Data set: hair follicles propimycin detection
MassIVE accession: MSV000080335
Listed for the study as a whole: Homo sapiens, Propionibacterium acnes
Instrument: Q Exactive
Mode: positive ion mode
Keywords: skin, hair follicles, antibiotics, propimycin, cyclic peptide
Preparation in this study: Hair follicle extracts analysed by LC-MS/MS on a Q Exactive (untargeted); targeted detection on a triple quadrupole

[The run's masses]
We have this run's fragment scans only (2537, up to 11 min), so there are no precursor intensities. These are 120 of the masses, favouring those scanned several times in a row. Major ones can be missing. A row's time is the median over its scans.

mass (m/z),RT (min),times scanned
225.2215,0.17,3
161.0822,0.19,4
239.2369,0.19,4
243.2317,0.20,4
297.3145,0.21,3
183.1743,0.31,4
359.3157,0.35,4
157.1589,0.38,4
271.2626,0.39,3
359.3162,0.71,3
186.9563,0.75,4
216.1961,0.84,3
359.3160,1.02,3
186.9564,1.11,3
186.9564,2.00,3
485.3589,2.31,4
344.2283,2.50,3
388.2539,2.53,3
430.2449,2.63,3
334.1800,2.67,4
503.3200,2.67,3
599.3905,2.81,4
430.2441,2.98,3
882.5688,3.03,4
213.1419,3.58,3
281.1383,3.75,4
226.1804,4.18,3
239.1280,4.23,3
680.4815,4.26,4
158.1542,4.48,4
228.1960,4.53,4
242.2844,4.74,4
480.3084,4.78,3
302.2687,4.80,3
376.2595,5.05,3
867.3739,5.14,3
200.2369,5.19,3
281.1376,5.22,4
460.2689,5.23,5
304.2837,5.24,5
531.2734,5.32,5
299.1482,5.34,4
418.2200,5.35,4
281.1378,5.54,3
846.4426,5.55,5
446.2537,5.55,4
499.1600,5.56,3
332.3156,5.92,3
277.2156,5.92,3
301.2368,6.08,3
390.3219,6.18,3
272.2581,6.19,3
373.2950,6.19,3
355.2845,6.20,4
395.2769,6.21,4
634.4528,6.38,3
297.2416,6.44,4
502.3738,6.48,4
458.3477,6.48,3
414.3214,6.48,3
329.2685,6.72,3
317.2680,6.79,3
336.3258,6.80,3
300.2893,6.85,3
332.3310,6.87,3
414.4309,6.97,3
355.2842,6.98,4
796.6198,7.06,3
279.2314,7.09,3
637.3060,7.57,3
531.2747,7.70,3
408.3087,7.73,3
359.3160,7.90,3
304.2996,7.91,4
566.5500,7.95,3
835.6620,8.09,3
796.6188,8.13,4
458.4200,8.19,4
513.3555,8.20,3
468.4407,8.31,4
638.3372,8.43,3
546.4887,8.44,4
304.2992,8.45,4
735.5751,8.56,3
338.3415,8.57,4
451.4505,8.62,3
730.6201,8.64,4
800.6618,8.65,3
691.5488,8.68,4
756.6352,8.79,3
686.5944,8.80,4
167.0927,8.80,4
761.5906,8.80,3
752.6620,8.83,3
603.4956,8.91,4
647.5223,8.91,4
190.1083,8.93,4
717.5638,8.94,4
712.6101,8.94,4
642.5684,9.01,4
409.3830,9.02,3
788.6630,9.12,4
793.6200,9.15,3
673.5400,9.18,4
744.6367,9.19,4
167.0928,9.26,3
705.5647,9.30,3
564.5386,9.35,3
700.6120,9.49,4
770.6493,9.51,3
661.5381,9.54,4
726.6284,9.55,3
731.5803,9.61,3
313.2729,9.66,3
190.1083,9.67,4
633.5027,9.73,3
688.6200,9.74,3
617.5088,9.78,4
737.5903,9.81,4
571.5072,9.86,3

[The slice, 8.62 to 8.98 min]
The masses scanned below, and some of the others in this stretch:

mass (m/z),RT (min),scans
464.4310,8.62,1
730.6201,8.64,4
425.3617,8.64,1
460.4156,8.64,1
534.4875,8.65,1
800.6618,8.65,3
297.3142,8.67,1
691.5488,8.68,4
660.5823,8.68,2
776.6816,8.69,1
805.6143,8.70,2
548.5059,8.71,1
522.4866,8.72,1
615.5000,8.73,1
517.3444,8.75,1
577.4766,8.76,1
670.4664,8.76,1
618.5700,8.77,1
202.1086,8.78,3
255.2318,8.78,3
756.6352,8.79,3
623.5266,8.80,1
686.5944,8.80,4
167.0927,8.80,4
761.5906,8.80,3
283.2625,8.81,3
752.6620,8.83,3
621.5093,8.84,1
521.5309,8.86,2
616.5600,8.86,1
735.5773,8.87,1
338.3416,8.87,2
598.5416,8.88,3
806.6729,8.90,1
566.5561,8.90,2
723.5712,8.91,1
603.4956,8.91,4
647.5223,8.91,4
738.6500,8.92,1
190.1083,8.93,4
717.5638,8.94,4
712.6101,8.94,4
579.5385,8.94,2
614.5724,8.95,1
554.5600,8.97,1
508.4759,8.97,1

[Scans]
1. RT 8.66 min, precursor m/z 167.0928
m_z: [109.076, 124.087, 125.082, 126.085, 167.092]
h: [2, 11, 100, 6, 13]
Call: C7H11N4O+; most likely C7H10N4O as [M+H]+. No structure assigned. Class: Organonitrogen compounds.
Candidates for C7H10N4O [M+H]+, with the chance of each:
  CC(=O)Nc1nc(C)nc(C)n1 (in silico) 6%
  CC(=O)Nc1nnc(C)c(C)n1 (in silico) 5%
  N-[6-(methylamino)pyrimidin-4-yl]acetamide, CNc1cc(NC(C)=O)ncn1 4%
  other 85%
Assigned peaks:
  m/z 124.087 C6H10N3+ (loss of HNCO)
  m/z 125.082 C5H9N4+ (loss of C2H2O)
  m/z 167.092 C7H11N4O+ precursor

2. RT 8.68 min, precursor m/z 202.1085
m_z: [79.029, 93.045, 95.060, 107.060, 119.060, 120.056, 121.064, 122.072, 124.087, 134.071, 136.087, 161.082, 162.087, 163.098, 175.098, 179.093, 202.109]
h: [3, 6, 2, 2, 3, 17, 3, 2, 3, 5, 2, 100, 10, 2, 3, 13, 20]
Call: Ion formula C10H12N5+; adduct and structure open.
Assigned peaks:
  m/z 93.045 C5H5N2+
  m/z 120.056 C6H6N3+ (loss of C4H6N2)
  m/z 134.071 C7H8N3+ (loss of C3H4N2)
  m/z 161.082 C8H9N4+ (loss of C2H3N)
  m/z 202.109 C10H12N5+ precursor

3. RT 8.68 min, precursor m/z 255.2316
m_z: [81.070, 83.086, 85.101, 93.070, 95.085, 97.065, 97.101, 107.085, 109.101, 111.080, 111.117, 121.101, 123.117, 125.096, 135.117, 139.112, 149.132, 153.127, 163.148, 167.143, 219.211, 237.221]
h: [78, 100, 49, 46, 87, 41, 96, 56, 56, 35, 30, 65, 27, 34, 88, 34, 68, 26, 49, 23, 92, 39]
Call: Ion formula C16H31O2+; adduct and structure open. Class: Fatty Acyls.
Assigned peaks:
  m/z 81.070 C6H9+
  m/z 83.086 C6H11+
  m/z 85.101 C6H13+
  m/z 93.070 C7H9+
  m/z 95.085 C7H11+
  m/z 97.065 C6H9O+
  m/z 97.101 C7H13+
  m/z 107.085 C8H11+
  m/z 109.101 C8H13+
  m/z 111.080 C7H11O+
  m/z 111.117 C8H15+
  m/z 125.096 C8H13O+
  m/z 139.112 C9H15O+
  m/z 153.127 C10H17O+
  m/z 167.143 C11H19O+ (loss of C5H12O)
  m/z 219.211 C16H27+ (loss of 2 H2O)
  m/z 237.221 C16H29O+ (loss of H2O)

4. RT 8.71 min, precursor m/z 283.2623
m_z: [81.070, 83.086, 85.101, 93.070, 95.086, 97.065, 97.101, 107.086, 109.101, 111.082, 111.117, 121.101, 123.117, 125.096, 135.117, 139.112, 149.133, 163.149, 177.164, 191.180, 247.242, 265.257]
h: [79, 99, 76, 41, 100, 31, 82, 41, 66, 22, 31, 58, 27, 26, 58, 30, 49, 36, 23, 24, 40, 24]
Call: Ion formula C18H35O2+; adduct and structure open.
Assigned peaks:
  m/z 81.070 C6H9+
  m/z 83.086 C6H11+
  m/z 85.101 C6H13+
  m/z 93.070 C7H9+
  m/z 95.086 C7H11+
  m/z 97.065 C6H9O+
  m/z 97.101 C7H13+
  m/z 107.086 C8H11+
  m/z 109.101 C8H13+
  m/z 111.117 C8H15+
  m/z 125.096 C8H13O+
  m/z 139.112 C9H15O+
  m/z 149.133 C11H17+
  m/z 247.242 C18H31+ (loss of 2 H2O)

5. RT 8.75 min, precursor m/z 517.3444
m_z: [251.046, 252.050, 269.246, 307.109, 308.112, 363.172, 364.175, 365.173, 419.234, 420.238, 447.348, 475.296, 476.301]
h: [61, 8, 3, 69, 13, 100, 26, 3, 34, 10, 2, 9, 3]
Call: C31H50O4P+; most likely C31H49O4P as [M+H]+. No structure assigned. Class: Organic phosphoric acids and derivatives.
Candidates for C31H49O4P [M+H]+, with the chance of each:
  CC(C)OP(=O)(Oc1ccc(C(C)(C)C)cc1C(C)(C)C)Oc1ccc(C(C)(C)C)cc1C(C)(C)C (in silico) 14%
  CCCOP(=O)(Oc1ccc(C(C)(C)C)cc1C(C)(C)C)Oc1ccc(C(C)(C)C)cc1C(C)(C)C (in silico) 6%
  other 80%
Assigned peaks:
  m/z 251.046 C12H12O4P+
  m/z 307.109 C16H20O4P+
  m/z 363.172 C20H28O4P+
  m/z 419.234 C24H36O4P+ (loss of C7H14)
  m/z 475.296 C28H44O4P+ (loss of C3H6)

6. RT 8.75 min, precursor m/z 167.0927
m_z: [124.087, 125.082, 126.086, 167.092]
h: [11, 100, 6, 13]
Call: C7H11N4O+; most likely C7H10N4O as [M+H]+. No structure assigned. Class: Organonitrogen compounds.
Candidates for C7H10N4O [M+H]+, with the chance of each:
  CC(=O)Nc1nc(C)nc(C)n1 (in silico) 6%
  CC(=O)Nc1nnc(C)c(C)n1 (in silico) 5%
  N-[6-(methylamino)pyrimidin-4-yl]acetamide, CNc1cc(NC(C)=O)ncn1 4%
  other 85%
Assigned peaks:
  m/z 124.087 C6H10N3+ (loss of HNCO)
  m/z 125.082 C5H9N4+ (loss of C2H2O)
  m/z 167.092 C7H11N4O+ precursor

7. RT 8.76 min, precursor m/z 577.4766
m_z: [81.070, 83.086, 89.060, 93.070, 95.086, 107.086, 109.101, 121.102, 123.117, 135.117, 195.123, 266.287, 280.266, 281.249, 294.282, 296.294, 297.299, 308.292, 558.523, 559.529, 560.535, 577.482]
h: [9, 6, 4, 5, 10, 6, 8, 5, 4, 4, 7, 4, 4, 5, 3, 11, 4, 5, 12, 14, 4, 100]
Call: Best ion formula, uncertain: C34H66NaO5+. This scan alone may not settle the call.
Assigned peaks:
  m/z 81.070 C6H9+
  m/z 83.086 C6H11+
  m/z 93.070 C7H9+
  m/z 95.086 C7H11+
  m/z 107.086 C8H11+
  m/z 109.101 C8H13+
  m/z 195.123 C8H19O5+
  m/z 281.249 C18H33O2+
  m/z 577.482 C34H66NaO5+ precursor

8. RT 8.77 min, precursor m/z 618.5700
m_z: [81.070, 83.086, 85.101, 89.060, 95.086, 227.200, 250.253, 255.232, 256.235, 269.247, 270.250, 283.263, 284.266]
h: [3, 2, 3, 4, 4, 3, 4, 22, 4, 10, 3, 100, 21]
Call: C36H76NO6+; most likely C36H72O6 as [M+NH4]+. No structure assigned. Class: Fatty Acyls.
Candidates for C36H72O6 [M+NH4]+, with the chance of each:
  2-[2-[2-(2-dodecoxyethoxy)ethoxy]ethoxy]ethyl hexadecanoate, CCCCCCCCCCCCCCCC(=O)OCCOCCOCCOCCOCCCCCCCCCCCC 26%
  CCCCCCCCCCCCCCCCCCCCCCCCCCCC(=O)OCCOCCOCCOCCO (in silico) 9%
  other 65%
Assigned peaks:
  m/z 255.232 C16H31O2+
  m/z 269.247 C17H33O2+
  m/z 283.263 C18H35O2+

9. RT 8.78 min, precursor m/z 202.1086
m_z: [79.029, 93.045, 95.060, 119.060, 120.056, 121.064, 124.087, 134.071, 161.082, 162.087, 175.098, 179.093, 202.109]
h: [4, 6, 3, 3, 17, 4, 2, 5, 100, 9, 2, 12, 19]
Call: Ion formula C10H12N5+; adduct and structure open.
Assigned peaks:
  m/z 79.029 C4H3N2+
  m/z 93.045 C5H5N2+
  m/z 120.056 C6H6N3+ (loss of C4H6N2)
  m/z 134.071 C7H8N3+ (loss of C3H4N2)
  m/z 161.082 C8H9N4+ (loss of C2H3N)
  m/z 202.109 C10H12N5+ precursor

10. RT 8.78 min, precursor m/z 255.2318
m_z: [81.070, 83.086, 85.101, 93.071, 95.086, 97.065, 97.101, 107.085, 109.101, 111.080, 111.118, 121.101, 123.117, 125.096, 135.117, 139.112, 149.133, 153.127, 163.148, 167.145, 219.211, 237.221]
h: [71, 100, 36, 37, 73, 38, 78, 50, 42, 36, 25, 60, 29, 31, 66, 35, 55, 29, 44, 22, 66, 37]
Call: Ion formula C16H31O2+; adduct and structure open. Class: Fatty Acyls. Possibly formed in the source.
Assigned peaks:
  m/z 81.070 C6H9+
  m/z 83.086 C6H11+
  m/z 85.101 C6H13+
  m/z 93.071 C7H9+
  m/z 95.086 C7H11+
  m/z 97.065 C6H9O+
  m/z 97.101 C7H13+
  m/z 107.085 C8H11+
  m/z 109.101 C8H13+
  m/z 111.080 C7H11O+
  m/z 125.096 C8H13O+
  m/z 139.112 C9H15O+
  m/z 153.127 C10H17O+
  m/z 219.211 C16H27+ (loss of 2 H2O)
  m/z 237.221 C16H29O+ (loss of H2O)

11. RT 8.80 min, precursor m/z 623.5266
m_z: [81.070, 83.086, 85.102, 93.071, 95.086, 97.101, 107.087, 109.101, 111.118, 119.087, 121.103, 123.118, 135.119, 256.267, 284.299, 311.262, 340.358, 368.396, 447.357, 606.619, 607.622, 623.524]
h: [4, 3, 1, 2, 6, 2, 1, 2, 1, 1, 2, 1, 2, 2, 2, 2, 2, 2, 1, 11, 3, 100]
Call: Elutes with scan 8, and together they fit one molecule, C36H72O6, as [M+NH4]+ there and [M+Na]+ here. Going by this scan only: Best ion formula, uncertain: C38H71O6+.

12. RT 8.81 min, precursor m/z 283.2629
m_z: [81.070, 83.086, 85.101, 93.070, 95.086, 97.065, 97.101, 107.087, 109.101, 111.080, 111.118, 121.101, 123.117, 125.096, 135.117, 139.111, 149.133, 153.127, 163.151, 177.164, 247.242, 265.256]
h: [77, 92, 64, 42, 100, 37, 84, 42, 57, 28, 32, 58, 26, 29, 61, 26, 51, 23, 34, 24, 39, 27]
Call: Ion formula C18H35O2+; adduct and structure open. Possibly formed in the source.
Assigned peaks:
  m/z 81.070 C6H9+
  m/z 83.086 C6H11+
  m/z 85.101 C6H13+
  m/z 93.070 C7H9+
  m/z 95.086 C7H11+
  m/z 97.065 C6H9O+
  m/z 97.101 C7H13+
  m/z 109.101 C8H13+
  m/z 111.080 C7H11O+
  m/z 125.096 C8H13O+
  m/z 139.111 C9H15O+
  m/z 149.133 C11H17+
  m/z 153.127 C10H17O+
  m/z 247.242 C18H31+ (loss of 2 H2O)

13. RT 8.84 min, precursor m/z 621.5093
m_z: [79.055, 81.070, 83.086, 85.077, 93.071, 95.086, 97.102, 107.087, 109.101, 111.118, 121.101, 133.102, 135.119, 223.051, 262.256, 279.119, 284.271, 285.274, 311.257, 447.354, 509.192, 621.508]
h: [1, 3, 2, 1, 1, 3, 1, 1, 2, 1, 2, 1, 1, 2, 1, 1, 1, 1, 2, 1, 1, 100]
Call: Best ion formula, uncertain: C38H69O6+.
Assigned peaks:
  m/z 79.055 C6H7+
  m/z 81.070 C6H9+
  m/z 83.086 C6H11+
  m/z 93.071 C7H9+
  m/z 95.086 C7H11+
  m/z 97.102 C7H13+
  m/z 107.087 C8H11+
  m/z 109.101 C8H13+
  m/z 111.118 C8H15+
  m/z 311.257 C19H35O3+
  m/z 621.508 C38H69O6+ precursor

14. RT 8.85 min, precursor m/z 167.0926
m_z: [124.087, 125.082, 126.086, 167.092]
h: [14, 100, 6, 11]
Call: C7H11N4O+; most likely C7H10N4O as [M+H]+. No structure assigned. Class: Organonitrogen compounds.
Candidates for C7H10N4O [M+H]+, with the chance of each:
  CC(=O)Nc1nc(C)nc(C)n1 (in silico) 6%
  CC(=O)Nc1nnc(C)c(C)n1 (in silico) 5%
  N-[6-(methylamino)pyrimidin-4-yl]acetamide, CNc1cc(NC(C)=O)ncn1 4%
  other 85%
Assigned peaks:
  m/z 124.087 C6H10N3+ (loss of HNCO)
  m/z 125.082 C5H9N4+ (loss of C2H2O)
  m/z 167.092 C7H11N4O+ precursor

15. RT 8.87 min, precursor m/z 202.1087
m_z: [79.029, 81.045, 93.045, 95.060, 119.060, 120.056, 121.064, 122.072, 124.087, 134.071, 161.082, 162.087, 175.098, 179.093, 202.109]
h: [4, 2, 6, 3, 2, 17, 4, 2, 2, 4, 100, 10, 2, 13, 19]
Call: Ion formula C10H12N5+; adduct and structure open.
Assigned peaks:
  m/z 79.029 C4H3N2+
  m/z 93.045 C5H5N2+
  m/z 120.056 C6H6N3+ (loss of C4H6N2)
  m/z 134.071 C7H8N3+ (loss of C3H4N2)
  m/z 161.082 C8H9N4+ (loss of C2H3N)
  m/z 202.109 C10H12N5+ precursor

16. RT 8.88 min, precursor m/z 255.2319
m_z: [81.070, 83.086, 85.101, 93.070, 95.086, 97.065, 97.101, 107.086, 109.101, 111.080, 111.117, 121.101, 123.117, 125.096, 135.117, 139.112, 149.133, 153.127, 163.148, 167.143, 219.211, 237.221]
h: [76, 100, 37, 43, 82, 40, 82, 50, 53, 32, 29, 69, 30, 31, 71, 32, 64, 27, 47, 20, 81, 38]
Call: Ion formula C16H31O2+; adduct and structure open. Class: Fatty Acyls.
Assigned peaks:
  m/z 81.070 C6H9+
  m/z 83.086 C6H11+
  m/z 85.101 C6H13+
  m/z 93.070 C7H9+
  m/z 95.086 C7H11+
  m/z 97.065 C6H9O+
  m/z 97.101 C7H13+
  m/z 107.086 C8H11+
  m/z 109.101 C8H13+
  m/z 111.080 C7H11O+
  m/z 111.117 C8H15+
  m/z 125.096 C8H13O+
  m/z 139.112 C9H15O+
  m/z 153.127 C10H17O+
  m/z 167.143 C11H19O+ (loss of C5H12O)
  m/z 219.211 C16H27+ (loss of 2 H2O)
  m/z 237.221 C16H29O+ (loss of H2O)

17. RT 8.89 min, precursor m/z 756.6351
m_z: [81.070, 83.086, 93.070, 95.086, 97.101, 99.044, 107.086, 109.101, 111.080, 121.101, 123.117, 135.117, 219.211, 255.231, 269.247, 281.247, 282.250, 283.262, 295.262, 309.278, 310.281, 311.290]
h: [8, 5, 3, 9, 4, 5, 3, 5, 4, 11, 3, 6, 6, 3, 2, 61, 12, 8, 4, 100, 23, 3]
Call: By mass alone: 95.086 C7H11+, 83.086 C6H11+, 81.070 C6H9+.

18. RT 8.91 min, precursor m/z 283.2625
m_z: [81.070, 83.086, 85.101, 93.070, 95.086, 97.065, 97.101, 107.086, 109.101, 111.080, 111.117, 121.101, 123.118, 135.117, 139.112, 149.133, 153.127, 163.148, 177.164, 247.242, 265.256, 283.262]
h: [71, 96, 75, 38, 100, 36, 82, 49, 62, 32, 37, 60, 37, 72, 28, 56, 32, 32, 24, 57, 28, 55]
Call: Ion formula C18H35O2+; adduct and structure open.
Assigned peaks:
  m/z 81.070 C6H9+
  m/z 83.086 C6H11+
  m/z 85.101 C6H13+
  m/z 93.070 C7H9+
  m/z 95.086 C7H11+
  m/z 97.065 C6H9O+
  m/z 97.101 C7H13+
  m/z 107.086 C8H11+
  m/z 109.101 C8H13+
  m/z 111.080 C7H11O+
  m/z 111.117 C8H15+
  m/z 139.112 C9H15O+
  m/z 149.133 C11H17+
  m/z 153.127 C10H17O+
  m/z 247.242 C18H31+ (loss of 2 H2O)
  m/z 283.262 C18H35O2+ precursor

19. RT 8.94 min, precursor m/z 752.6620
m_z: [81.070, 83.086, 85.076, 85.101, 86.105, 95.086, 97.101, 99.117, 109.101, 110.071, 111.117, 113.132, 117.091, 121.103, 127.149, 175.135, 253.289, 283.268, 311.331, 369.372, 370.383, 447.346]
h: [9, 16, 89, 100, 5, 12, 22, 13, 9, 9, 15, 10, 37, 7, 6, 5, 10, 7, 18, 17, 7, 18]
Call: C42H90NO9+; most likely C42H86O9 as [M+NH4]+. No structure assigned. Class: Organooxygen compounds.
Candidates for C42H86O9 [M+NH4]+, with the chance of each:
  CCCCCCCCCCCCCCCCCCOCC(C)OCC(C)OCC(C)OCC(C)OCC(C)OCC(C)OCC(C)OCC(C)O (in silico) 20%
  other 80%
Assigned peaks:
  m/z 81.070 C6H9+
  m/z 83.086 C6H11+
  m/z 85.101 C6H13+
  m/z 95.086 C7H11+
  m/z 97.101 C7H13+
  m/z 99.117 C7H15+
  m/z 109.101 C8H13+
  m/z 111.117 C8H15+
  m/z 113.132 C8H17+
  m/z 117.091 C6H13O2+
  m/z 253.289 C18H37+
  m/z 311.331 C21H43O+
  m/z 369.372 C24H49O2+

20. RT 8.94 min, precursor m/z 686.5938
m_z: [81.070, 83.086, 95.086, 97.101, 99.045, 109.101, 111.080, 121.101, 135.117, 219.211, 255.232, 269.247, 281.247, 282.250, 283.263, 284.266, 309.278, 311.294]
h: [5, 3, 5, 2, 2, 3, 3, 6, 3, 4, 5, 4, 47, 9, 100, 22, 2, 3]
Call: Candidate ion formulas, none certain: C40H80NO7+ 0.69. Under C40H80NO7+: fragments: 283.263 C18H35O2+, 281.247 C18H33O2+, 255.232 C16H31O2+, 219.211 C16H27+, 95.086 C7H11+, 81.070 C6H9+.

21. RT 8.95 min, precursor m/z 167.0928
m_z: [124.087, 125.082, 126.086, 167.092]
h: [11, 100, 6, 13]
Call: C7H11N4O+; most likely C7H10N4O as [M+H]+. No structure assigned. Class: Organonitrogen compounds.
Candidates for C7H10N4O [M+H]+, with the chance of each:
  CC(=O)Nc1nc(C)nc(C)n1 (in silico) 6%
  CC(=O)Nc1nnc(C)c(C)n1 (in silico) 5%
  N-[6-(methylamino)pyrimidin-4-yl]acetamide, CNc1cc(NC(C)=O)ncn1 4%
  other 85%
Assigned peaks:
  m/z 124.087 C6H10N3+ (loss of HNCO)
  m/z 125.082 C5H9N4+ (loss of C2H2O)
  m/z 167.092 C7H11N4O+ precursor

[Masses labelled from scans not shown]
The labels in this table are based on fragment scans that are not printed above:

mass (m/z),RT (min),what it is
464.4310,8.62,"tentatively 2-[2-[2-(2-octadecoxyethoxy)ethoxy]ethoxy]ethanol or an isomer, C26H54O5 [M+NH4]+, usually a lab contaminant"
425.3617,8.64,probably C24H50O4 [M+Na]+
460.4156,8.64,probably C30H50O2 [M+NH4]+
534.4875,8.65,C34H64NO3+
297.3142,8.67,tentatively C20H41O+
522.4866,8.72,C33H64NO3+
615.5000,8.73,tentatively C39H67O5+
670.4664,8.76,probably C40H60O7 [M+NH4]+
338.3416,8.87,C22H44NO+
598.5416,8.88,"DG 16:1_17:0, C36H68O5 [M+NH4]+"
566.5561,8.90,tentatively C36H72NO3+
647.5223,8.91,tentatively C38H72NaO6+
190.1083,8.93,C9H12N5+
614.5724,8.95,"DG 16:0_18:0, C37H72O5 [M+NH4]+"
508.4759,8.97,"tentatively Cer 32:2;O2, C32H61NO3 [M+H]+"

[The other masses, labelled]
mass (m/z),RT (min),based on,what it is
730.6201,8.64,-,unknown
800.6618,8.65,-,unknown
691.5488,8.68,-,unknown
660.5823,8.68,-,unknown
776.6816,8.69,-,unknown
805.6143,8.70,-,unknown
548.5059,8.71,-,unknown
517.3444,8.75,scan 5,probably C31H49O4P [M+H]+
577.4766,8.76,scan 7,tentatively C34H66NaO5+
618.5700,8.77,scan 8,probably C36H72O6 [M+NH4]+
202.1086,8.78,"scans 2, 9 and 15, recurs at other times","C10H12N5+ (perhaps background, or a peak's tail)"
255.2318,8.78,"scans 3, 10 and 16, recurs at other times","C16H31O2+ (perhaps background, or a peak's tail)"
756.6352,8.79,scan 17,unknown
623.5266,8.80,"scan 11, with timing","tentatively C38H71O6+, though it may just be [M+Na]+ of the molecule that gives 618.5700 (C36H72O6)"
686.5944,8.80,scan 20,unknown
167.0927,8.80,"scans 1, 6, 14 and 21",probably C7H10N4O [M+H]+
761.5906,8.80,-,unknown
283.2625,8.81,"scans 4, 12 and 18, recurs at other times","C18H35O2+ (perhaps background, or a peak's tail)"
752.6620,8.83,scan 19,probably C42H86O9 [M+NH4]+
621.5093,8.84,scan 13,tentatively C38H69O6+
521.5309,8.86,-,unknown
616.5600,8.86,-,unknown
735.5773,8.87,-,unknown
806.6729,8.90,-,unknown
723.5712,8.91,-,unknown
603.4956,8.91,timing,probably [M+Na]+ of the molecule that gives 598.5416 (DG 16:1_17:0)
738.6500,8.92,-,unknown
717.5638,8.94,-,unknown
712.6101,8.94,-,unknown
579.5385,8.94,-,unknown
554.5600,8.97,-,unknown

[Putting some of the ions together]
- At 8.88 min, 2 masses probably come from one molecule, DG 16:1_17:0 (C36H68O5): 598.5416 [M+NH4]+ and 603.4956 [M+Na]+.